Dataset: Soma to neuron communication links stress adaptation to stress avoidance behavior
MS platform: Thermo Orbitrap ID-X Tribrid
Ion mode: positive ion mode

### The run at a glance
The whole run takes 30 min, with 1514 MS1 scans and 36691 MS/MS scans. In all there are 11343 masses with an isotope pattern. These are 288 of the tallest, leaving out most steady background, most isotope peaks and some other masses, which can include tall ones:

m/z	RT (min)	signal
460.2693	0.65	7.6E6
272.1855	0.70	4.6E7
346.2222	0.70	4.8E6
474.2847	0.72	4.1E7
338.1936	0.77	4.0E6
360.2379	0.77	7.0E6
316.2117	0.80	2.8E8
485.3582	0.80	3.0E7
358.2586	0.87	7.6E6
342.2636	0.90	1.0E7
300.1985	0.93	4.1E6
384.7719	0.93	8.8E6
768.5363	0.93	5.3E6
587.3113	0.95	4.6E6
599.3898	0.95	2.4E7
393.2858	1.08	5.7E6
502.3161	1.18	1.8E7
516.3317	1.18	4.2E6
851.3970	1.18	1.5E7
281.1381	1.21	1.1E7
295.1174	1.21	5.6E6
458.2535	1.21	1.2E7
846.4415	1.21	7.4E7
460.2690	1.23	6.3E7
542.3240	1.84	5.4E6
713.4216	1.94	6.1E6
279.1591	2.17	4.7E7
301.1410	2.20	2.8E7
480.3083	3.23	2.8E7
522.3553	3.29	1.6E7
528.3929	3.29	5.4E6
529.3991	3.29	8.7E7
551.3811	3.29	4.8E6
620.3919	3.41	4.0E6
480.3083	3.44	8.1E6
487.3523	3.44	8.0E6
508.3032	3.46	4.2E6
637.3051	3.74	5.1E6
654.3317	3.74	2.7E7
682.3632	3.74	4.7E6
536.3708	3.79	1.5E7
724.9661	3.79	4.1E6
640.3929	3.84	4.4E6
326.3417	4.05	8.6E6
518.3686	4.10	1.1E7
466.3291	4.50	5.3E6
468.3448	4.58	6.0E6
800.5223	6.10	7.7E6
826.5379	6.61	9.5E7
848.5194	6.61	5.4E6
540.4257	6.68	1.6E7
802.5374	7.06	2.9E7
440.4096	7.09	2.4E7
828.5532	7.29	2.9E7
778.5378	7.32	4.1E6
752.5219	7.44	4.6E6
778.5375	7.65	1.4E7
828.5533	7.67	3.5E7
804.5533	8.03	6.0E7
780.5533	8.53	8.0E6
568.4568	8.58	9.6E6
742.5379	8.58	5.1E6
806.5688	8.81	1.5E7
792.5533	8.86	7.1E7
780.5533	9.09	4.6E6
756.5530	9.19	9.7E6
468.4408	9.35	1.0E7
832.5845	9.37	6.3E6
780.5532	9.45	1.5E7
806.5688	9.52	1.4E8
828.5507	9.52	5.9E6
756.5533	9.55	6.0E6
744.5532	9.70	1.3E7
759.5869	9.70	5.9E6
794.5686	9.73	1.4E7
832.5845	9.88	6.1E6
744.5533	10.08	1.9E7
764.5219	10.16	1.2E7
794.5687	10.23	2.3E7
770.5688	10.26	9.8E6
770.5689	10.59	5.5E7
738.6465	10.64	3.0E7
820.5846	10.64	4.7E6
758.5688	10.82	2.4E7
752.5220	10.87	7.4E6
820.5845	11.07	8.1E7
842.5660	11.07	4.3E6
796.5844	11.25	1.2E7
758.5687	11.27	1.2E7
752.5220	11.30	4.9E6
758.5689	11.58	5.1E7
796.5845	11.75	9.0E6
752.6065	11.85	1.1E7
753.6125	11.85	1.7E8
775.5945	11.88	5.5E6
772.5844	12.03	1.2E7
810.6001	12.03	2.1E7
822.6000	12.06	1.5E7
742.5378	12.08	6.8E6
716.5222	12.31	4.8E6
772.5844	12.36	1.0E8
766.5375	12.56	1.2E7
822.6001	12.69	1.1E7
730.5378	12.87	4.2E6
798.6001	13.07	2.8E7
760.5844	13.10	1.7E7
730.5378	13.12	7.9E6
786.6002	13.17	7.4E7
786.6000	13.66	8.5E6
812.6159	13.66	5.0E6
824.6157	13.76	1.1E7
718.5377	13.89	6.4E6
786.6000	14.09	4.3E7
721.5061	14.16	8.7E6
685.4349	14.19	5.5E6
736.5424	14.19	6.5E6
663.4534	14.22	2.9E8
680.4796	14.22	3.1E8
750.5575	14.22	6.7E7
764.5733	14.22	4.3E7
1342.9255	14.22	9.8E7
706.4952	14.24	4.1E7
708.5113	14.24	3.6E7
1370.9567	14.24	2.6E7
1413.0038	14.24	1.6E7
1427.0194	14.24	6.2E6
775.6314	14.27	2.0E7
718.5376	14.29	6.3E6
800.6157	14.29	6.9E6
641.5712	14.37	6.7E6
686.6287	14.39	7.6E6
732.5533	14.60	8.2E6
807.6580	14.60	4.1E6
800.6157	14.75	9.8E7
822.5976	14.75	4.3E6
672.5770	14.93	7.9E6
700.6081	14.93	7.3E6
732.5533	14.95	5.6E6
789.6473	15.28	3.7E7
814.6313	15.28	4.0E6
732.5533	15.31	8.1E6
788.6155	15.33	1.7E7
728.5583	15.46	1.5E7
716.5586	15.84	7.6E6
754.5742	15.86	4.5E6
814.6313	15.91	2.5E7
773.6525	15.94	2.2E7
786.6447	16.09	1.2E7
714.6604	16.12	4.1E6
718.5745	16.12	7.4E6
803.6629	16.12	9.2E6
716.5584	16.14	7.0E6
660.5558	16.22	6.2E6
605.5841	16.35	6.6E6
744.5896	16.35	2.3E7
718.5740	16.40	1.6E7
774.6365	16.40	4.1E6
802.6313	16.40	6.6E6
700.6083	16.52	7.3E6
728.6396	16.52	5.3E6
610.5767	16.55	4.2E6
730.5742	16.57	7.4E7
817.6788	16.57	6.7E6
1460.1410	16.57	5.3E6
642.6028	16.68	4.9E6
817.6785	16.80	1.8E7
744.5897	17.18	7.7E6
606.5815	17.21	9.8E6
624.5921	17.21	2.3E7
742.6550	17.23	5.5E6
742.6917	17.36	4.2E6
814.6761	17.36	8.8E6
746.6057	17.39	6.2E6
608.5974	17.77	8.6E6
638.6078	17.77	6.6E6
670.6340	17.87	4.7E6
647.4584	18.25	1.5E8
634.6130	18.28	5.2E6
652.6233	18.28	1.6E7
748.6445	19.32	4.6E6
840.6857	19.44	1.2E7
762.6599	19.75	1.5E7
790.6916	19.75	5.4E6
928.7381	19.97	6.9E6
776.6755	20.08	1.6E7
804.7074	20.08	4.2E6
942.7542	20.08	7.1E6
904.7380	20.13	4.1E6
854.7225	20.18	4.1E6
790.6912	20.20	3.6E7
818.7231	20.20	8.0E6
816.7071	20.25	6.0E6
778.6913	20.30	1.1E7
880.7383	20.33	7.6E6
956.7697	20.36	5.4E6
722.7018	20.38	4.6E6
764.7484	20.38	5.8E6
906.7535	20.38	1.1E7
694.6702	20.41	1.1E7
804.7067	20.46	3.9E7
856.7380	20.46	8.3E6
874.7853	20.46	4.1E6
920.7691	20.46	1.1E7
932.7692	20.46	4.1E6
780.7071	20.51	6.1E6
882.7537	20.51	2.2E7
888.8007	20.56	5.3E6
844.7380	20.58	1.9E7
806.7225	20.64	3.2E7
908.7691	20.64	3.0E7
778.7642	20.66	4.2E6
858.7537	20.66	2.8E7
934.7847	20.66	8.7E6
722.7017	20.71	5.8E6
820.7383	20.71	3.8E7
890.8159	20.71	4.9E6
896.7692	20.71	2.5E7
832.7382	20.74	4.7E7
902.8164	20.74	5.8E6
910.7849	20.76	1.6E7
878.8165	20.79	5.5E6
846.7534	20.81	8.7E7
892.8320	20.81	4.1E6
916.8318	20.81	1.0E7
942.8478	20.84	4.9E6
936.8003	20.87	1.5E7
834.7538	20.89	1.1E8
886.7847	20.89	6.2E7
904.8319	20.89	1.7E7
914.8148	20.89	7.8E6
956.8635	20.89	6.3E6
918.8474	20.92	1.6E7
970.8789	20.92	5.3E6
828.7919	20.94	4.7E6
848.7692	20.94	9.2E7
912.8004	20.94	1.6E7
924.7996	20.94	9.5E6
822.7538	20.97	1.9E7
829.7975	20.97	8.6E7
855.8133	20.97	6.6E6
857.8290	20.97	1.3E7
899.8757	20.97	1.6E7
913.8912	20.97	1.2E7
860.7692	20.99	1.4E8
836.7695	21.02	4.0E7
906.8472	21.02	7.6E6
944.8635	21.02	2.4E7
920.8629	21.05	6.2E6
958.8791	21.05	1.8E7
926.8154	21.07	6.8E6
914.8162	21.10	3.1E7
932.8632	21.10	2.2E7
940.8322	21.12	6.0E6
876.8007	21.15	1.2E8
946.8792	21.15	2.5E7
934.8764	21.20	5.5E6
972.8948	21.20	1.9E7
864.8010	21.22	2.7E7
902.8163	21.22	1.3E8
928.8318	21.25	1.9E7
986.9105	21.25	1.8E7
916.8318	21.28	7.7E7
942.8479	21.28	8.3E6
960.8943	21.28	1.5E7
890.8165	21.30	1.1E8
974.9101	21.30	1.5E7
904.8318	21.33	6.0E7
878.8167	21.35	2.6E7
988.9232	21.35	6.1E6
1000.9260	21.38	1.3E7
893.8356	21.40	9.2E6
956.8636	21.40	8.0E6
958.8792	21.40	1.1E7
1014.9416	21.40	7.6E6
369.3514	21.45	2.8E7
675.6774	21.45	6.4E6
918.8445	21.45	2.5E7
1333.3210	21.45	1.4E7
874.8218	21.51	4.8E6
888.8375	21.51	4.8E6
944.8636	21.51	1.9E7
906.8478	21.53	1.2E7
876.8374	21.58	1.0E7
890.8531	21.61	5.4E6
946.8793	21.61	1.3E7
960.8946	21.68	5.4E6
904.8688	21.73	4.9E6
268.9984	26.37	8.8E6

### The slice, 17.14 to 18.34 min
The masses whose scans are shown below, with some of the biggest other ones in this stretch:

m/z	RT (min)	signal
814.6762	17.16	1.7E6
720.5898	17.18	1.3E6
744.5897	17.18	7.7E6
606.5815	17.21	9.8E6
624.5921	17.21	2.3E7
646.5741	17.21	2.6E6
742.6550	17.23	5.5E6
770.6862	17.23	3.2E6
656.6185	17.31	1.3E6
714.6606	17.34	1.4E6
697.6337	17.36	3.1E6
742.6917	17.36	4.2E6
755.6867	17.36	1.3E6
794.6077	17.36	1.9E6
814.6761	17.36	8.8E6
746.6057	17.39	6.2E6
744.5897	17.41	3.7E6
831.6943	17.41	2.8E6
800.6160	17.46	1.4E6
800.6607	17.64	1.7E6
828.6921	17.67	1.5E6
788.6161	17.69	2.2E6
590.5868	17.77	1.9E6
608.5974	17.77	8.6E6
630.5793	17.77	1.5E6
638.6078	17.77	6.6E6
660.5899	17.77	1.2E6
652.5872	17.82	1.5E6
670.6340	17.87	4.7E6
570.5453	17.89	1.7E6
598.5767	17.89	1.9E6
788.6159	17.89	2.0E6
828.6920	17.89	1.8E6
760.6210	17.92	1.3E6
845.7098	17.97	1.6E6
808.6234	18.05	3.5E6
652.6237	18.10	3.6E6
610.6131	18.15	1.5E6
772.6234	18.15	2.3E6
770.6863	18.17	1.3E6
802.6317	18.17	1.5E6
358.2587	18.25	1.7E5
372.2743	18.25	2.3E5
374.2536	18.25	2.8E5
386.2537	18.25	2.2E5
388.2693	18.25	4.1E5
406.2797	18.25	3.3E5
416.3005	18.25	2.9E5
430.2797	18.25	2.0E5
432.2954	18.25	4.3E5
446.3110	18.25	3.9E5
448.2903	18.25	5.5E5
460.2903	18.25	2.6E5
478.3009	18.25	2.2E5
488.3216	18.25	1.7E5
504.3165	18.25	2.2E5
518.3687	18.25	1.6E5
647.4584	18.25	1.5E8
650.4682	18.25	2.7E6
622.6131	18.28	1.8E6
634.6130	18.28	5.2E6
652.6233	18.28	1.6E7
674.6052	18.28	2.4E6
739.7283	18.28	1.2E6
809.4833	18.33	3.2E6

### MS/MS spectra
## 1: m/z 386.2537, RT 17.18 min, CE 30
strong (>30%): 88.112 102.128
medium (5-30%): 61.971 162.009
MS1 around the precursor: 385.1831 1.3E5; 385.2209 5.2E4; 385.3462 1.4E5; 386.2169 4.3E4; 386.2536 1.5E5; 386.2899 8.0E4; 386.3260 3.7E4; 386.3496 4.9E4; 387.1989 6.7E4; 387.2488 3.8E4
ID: Ion formula probably C20H36NO6+. This scan alone may not settle the call. Estimated probability 0.77. The spectrum may be mixed.
Fragment ions:
  102.128 = C6H16N+
  88.112 = C5H14N+

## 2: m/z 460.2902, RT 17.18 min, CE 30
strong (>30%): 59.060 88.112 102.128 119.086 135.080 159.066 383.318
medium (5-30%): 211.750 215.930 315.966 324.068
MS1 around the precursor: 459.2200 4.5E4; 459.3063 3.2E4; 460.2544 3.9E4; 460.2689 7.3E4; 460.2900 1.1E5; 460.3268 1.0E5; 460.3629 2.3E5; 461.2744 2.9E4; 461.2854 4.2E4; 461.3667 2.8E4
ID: Ion formula probably C23H42NO8+. The call may need more than this one scan. Estimated probability 0.73. The spectrum may be mixed.
Fragment ions:
  159.066 = C7H11O4+
  135.080 = C9H11O+
  119.086 = C9H11+

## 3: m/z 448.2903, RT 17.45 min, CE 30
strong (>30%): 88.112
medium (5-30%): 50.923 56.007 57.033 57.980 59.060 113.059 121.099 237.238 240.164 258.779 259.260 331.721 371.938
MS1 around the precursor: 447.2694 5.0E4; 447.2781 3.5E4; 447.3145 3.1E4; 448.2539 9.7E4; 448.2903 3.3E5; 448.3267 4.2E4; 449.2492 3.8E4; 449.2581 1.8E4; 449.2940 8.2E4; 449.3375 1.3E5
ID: By mass alone: 113.059 C6H9O2+, 88.112 C5H14N+, 59.060 C2H7N2+, 57.033 C3H5O+. No formula scored well. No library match.

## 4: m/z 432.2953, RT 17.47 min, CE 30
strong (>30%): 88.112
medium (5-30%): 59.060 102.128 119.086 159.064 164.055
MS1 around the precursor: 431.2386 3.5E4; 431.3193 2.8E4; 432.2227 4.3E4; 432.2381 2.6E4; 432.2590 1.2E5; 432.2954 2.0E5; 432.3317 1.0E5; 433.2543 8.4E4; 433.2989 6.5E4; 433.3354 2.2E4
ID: Ion formula probably C22H42NO7+. Estimated probability 0.72. The spectrum may be mixed.
Possible structures for C22H38O7 [M+NH4]+ (probability):
  Ascorbyl palmitate, CCCCCCCCCCCCCCCC(=O)OCC(O)C1OC(=O)C(O)=C1O (0.14)
  other (0.86)
Fragment ions:
  164.055 = C5H10NO5+
  159.064 = C7H11O4+
  119.086 = C9H11+
  102.128 = C6H16N+
  88.112 = C5H14N+

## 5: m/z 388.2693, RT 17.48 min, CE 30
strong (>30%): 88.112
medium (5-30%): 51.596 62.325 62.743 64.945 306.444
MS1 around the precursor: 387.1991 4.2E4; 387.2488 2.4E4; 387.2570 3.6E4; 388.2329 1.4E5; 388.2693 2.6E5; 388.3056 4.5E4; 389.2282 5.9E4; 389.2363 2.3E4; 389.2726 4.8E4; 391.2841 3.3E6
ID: Ion formula probably C20H38NO6+. Another ion of the same compound would help confirm this. Estimated probability 0.66.
Fragment ions:
  88.112 = C5H14N+

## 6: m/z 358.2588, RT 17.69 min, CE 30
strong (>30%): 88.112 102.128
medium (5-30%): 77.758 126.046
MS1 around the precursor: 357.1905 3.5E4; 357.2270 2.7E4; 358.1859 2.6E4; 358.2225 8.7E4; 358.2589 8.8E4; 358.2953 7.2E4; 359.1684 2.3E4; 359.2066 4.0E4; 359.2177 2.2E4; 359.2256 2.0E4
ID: Ion formula probably C19H36NO5+. This scan alone may not settle the call. Estimated probability 0.71. The spectrum may be mixed.
Fragment ions:
  126.046 = C10H6+•
  102.128 = C6H16N+
  88.112 = C5H14N+

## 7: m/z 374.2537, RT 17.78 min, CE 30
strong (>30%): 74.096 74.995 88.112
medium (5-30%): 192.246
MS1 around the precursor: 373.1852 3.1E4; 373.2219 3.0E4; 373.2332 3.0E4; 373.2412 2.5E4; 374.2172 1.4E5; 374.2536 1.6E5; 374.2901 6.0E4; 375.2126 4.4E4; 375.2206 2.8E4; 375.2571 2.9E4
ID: Ion formula probably C19H36NO6+. This scan alone may not settle the call. Estimated probability 0.87. The spectrum may be mixed.
Fragment ions:
  88.112 = C5H14N+
  74.096 = C4H12N+

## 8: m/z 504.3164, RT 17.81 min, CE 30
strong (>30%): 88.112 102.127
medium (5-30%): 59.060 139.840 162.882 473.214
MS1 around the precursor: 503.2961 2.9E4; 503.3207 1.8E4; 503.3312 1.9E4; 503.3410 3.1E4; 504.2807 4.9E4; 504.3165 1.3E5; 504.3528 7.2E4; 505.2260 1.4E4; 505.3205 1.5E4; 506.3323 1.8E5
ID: By mass alone: 102.127 C6H16N+, 88.112 C5H14N+, 59.060 C2H7N2+. No formula scored well. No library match.

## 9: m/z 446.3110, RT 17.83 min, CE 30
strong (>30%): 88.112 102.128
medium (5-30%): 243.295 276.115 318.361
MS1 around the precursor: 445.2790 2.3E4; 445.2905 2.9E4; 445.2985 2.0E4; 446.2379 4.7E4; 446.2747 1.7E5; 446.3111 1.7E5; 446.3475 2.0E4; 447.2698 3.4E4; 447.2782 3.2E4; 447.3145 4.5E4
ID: Formula candidates: C23H44NO7+, score 0.66. Assuming C23H44NO7+: fragment formulas: 102.128 C6H16N+, 88.112 C5H14N+. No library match. The spectrum may be mixed.

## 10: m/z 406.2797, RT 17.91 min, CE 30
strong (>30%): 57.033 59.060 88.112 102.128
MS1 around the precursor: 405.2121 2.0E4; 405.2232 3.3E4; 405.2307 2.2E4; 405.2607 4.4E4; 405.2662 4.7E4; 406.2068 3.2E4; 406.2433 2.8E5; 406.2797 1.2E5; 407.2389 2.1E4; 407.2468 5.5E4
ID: Ion formula probably C20H40NO7+. This scan alone may not settle the call. Estimated probability 0.71. The spectrum may be mixed.
Fragment ions:
  102.128 = C6H16N+
  88.112 = C5H14N+
  57.033 = C3H5O+

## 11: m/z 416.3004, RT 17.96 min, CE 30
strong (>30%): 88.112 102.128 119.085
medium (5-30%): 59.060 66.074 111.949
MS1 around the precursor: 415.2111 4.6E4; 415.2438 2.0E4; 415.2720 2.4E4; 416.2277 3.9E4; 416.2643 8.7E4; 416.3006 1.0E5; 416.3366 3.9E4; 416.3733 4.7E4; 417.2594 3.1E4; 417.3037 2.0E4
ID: Ion formula probably C22H42NO6+. This scan alone may not settle the call. Estimated probability 0.77. The spectrum may be mixed.
Fragment ions:
  119.085 = C9H11+
  102.128 = C6H16N+
  88.112 = C5H14N+

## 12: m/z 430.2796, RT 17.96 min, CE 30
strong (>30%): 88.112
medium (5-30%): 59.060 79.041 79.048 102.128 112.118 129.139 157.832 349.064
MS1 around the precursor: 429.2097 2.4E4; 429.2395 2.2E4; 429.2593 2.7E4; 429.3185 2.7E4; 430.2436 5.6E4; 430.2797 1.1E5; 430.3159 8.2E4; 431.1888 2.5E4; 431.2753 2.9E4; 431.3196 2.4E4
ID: By mass alone: 102.128 C6H16N+, 88.112 C5H14N+, 59.060 C2H7N2+. No formula scored well. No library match. The spectrum may be mixed.

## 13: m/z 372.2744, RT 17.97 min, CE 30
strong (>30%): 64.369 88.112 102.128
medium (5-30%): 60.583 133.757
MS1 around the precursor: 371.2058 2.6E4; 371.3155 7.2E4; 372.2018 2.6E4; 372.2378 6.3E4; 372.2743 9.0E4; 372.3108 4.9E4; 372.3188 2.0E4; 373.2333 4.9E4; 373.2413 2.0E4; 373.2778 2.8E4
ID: Ion formula probably C20H38NO5+. Estimated probability 0.62. The spectrum may be mixed.
Fragment ions:
  102.128 = C6H16N+
  88.112 = C5H14N+

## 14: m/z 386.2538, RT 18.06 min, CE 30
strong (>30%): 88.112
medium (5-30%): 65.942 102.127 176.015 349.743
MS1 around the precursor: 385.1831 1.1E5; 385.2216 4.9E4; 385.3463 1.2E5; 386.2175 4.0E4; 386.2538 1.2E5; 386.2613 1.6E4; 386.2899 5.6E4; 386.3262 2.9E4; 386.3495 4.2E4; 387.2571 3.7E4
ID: Ion formula probably C20H36NO6+. This scan alone may not settle the call. Estimated probability 0.88. The spectrum may be mixed.
Fragment ions:
  102.127 = C6H16N+
  88.112 = C5H14N+

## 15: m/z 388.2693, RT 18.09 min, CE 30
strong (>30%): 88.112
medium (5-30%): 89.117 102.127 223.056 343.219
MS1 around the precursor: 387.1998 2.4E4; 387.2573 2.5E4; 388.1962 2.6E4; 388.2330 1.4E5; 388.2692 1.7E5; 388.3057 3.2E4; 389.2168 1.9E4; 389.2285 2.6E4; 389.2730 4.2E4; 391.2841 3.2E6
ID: Formula candidates: C20H38NO6+, score 0.60. Assuming C20H38NO6+: fragment formulas: 102.127 C6H16N+, 88.112 C5H14N+. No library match. The spectrum may be mixed.

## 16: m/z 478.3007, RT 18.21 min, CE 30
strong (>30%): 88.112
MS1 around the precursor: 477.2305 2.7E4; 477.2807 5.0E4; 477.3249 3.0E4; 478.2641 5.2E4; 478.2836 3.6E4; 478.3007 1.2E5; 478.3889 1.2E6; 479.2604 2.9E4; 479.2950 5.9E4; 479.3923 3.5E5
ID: By mass alone: 88.112 C5H14N+. Formula candidates: C23H44NO9+, score 0.86. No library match. The spectrum may be mixed.

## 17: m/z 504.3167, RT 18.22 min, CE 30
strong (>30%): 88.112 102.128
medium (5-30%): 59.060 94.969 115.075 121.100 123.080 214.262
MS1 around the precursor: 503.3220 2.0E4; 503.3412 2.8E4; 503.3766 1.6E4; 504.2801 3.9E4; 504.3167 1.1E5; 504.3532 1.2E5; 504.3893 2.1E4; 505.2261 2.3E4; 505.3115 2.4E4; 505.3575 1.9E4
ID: By mass alone: 123.080 C8H11O+, 115.075 C6H11O2+, 102.128 C6H16N+, 88.112 C5H14N+, 59.060 C2H7N2+. No formula scored well. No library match. The spectrum may be mixed.

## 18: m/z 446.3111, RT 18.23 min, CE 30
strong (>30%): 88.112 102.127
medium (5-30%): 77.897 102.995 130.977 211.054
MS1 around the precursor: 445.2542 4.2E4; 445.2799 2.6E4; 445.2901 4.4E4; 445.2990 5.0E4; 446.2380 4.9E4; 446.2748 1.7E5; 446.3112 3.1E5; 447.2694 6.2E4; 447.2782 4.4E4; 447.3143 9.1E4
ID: By mass alone: 102.127 C6H16N+, 88.112 C5H14N+. Formula candidates: C23H44NO7+, score 0.71. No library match.

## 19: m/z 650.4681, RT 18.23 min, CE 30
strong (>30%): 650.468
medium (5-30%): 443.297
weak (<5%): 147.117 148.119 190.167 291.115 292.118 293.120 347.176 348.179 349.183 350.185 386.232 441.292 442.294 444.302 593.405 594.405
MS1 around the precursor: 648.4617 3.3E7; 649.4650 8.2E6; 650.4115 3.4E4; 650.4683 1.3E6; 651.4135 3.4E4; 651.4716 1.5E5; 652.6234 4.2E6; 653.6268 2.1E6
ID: Losses from the precursor: C4H8 to 594.405. By mass alone: 147.117 C11H15+. No formula scored well. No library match.

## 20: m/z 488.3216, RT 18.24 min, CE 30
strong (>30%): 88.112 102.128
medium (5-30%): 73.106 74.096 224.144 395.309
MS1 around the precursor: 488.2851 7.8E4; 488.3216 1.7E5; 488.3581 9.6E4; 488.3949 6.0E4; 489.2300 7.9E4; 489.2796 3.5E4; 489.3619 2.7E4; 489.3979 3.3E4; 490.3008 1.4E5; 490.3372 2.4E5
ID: By mass alone: 102.128 C6H16N+, 88.112 C5H14N+, 74.096 C4H12N+. Formula candidates: C25H46NO8+, score 0.78. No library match. The spectrum may be mixed.

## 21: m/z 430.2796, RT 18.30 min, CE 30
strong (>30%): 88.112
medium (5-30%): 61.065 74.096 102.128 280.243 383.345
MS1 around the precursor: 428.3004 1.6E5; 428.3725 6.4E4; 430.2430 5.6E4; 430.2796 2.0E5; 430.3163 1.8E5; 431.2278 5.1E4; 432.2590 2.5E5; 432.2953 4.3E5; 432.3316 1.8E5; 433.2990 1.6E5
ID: By mass alone: 102.128 C6H16N+, 88.112 C5H14N+, 74.096 C4H12N+. No formula scored well. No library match. The spectrum may be mixed.

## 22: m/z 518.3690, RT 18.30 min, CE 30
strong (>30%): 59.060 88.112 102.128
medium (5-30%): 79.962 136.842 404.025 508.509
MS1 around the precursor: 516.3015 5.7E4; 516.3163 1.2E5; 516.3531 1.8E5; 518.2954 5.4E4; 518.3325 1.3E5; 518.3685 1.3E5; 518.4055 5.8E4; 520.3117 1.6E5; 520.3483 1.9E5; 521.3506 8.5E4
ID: By mass alone: 102.128 C6H16N+, 88.112 C5H14N+, 59.060 C2H7N2+. No formula scored well. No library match. The spectrum may be mixed.

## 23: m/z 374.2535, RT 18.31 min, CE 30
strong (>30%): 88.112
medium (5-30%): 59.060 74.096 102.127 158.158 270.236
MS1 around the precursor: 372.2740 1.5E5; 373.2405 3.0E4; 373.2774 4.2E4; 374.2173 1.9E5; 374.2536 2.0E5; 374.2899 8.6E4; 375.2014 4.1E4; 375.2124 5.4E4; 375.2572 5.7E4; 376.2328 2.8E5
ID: Ion formula probably C19H36NO6+. This scan alone may not settle the call. Estimated probability 0.83. The spectrum may be mixed.
Fragment ions:
  102.127 = C6H16N+
  88.112 = C5H14N+
  74.096 = C4H12N+

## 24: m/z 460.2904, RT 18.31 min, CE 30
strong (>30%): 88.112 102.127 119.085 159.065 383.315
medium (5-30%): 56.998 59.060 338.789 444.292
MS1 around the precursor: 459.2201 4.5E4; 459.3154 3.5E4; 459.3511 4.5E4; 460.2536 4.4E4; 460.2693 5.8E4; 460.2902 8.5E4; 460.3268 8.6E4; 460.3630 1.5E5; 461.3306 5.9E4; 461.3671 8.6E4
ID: By mass alone: 119.085 C9H11+, 102.127 C6H16N+, 88.112 C5H14N+, 59.060 C2H7N2+. No formula scored well. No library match. The spectrum may be mixed.

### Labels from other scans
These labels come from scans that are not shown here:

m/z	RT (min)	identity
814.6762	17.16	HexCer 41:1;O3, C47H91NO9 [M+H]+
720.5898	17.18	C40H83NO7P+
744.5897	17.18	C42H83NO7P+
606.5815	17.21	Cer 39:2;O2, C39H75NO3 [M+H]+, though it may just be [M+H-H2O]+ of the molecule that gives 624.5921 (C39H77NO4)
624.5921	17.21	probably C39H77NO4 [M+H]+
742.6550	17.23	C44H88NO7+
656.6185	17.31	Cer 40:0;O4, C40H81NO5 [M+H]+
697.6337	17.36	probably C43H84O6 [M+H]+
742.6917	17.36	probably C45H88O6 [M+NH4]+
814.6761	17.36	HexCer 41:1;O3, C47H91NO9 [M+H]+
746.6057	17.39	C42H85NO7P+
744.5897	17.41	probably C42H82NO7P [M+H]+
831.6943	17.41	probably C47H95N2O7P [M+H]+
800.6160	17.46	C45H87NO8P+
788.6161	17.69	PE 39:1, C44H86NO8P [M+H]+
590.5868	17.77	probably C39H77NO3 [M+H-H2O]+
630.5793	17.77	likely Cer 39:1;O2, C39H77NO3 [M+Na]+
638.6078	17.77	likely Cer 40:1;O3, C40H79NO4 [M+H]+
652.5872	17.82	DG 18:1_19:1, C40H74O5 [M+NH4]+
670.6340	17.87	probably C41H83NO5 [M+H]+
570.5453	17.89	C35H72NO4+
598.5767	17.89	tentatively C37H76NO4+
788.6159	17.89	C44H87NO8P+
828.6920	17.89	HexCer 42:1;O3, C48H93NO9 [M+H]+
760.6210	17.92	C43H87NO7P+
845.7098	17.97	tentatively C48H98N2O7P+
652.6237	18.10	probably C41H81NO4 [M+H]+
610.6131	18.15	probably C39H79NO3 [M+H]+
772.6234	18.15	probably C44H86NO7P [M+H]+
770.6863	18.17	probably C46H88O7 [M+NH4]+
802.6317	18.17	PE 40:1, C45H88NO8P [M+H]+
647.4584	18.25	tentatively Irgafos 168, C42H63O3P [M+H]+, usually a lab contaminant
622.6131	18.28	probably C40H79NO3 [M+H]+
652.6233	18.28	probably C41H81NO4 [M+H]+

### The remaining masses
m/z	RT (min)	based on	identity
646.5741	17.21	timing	probably [M+Na]+ of the molecule that gives 624.5921 (C39H77NO4)
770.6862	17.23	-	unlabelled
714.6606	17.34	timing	probably [M+NH4]+ of the molecule that gives 697.6337 (C43H84O6)
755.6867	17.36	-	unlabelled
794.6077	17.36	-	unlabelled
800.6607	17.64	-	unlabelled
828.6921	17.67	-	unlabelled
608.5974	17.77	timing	probably [M+H]+ of the molecule that gives 630.5793 (likely Cer 39:1;O2)
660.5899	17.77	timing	probably [M+Na]+ of the molecule that gives 638.6078 (likely Cer 40:1;O3)
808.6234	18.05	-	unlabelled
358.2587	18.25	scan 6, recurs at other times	tentatively C19H36NO5+ (the spectrum may be mixed) (perhaps background, or a peak's tail)
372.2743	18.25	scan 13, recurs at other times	tentatively C20H38NO5+ (the spectrum may be mixed) (perhaps background, or a peak's tail)
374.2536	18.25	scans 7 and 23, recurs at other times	tentatively C19H36NO6+ (the spectrum may be mixed) (perhaps background, or a peak's tail)
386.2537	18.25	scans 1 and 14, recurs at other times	tentatively C20H36NO6+ (the spectrum may be mixed) (perhaps background, or a peak's tail)
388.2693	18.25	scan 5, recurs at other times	tentatively C20H38NO6+ (perhaps background, or a peak's tail)
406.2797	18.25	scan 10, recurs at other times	tentatively C20H40NO7+ (the spectrum may be mixed) (perhaps background, or a peak's tail)
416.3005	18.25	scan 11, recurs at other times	tentatively C22H42NO6+ (the spectrum may be mixed) (perhaps background, or a peak's tail)
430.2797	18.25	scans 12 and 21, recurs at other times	unlabelled (perhaps background, or a peak's tail)
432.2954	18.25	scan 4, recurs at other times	tentatively C22H42NO7+ (the spectrum may be mixed) (perhaps background, or a peak's tail)
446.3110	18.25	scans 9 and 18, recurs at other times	unlabelled (perhaps background, or a peak's tail)
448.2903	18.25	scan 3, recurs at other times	unlabelled (perhaps background, or a peak's tail)
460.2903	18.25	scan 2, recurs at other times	tentatively C23H42NO8+ (the spectrum may be mixed) (perhaps background, or a peak's tail)
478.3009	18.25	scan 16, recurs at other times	unlabelled (perhaps background, or a peak's tail)
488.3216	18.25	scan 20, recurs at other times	unlabelled (perhaps background, or a peak's tail)
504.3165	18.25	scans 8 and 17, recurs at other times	unlabelled (perhaps background, or a peak's tail)
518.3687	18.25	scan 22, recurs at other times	unlabelled (perhaps background, or a peak's tail)
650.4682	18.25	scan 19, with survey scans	probably an isotope peak of 647.4584
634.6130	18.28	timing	probably [M+H-H2O]+ of the molecule that gives 652.6233 (C41H81NO4)
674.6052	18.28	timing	probably [M+Na]+ of the molecule that gives 652.6233 (C41H81NO4)
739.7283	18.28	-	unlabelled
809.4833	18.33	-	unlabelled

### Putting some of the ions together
- At 17.21 min, 2 masses probably come from one molecule, C39H77NO4: 624.5921 [M+H]+ and 646.5741 [M+Na]+.
- At 17.36 min, 2 masses probably come from one molecule, C43H84O6: 697.6337 [M+H]+ and 714.6606 [M+NH4]+.
- At 17.77 min, 2 masses probably come from one molecule, likely Cer 40:1;O3 (C40H79NO4): 638.6078 [M+H]+ and 660.5899 [M+Na]+.
- At 17.77 min, 2 masses probably come from one molecule, likely Cer 39:1;O2 (C39H77NO3): 630.5793 [M+Na]+ and 608.5974 [M+H]+.
- At 18.28 min, 3 masses probably come from one molecule, C41H81NO4: 652.6233 [M+H]+, 674.6052 [M+Na]+ and 634.6130 [M+H-H2O]+.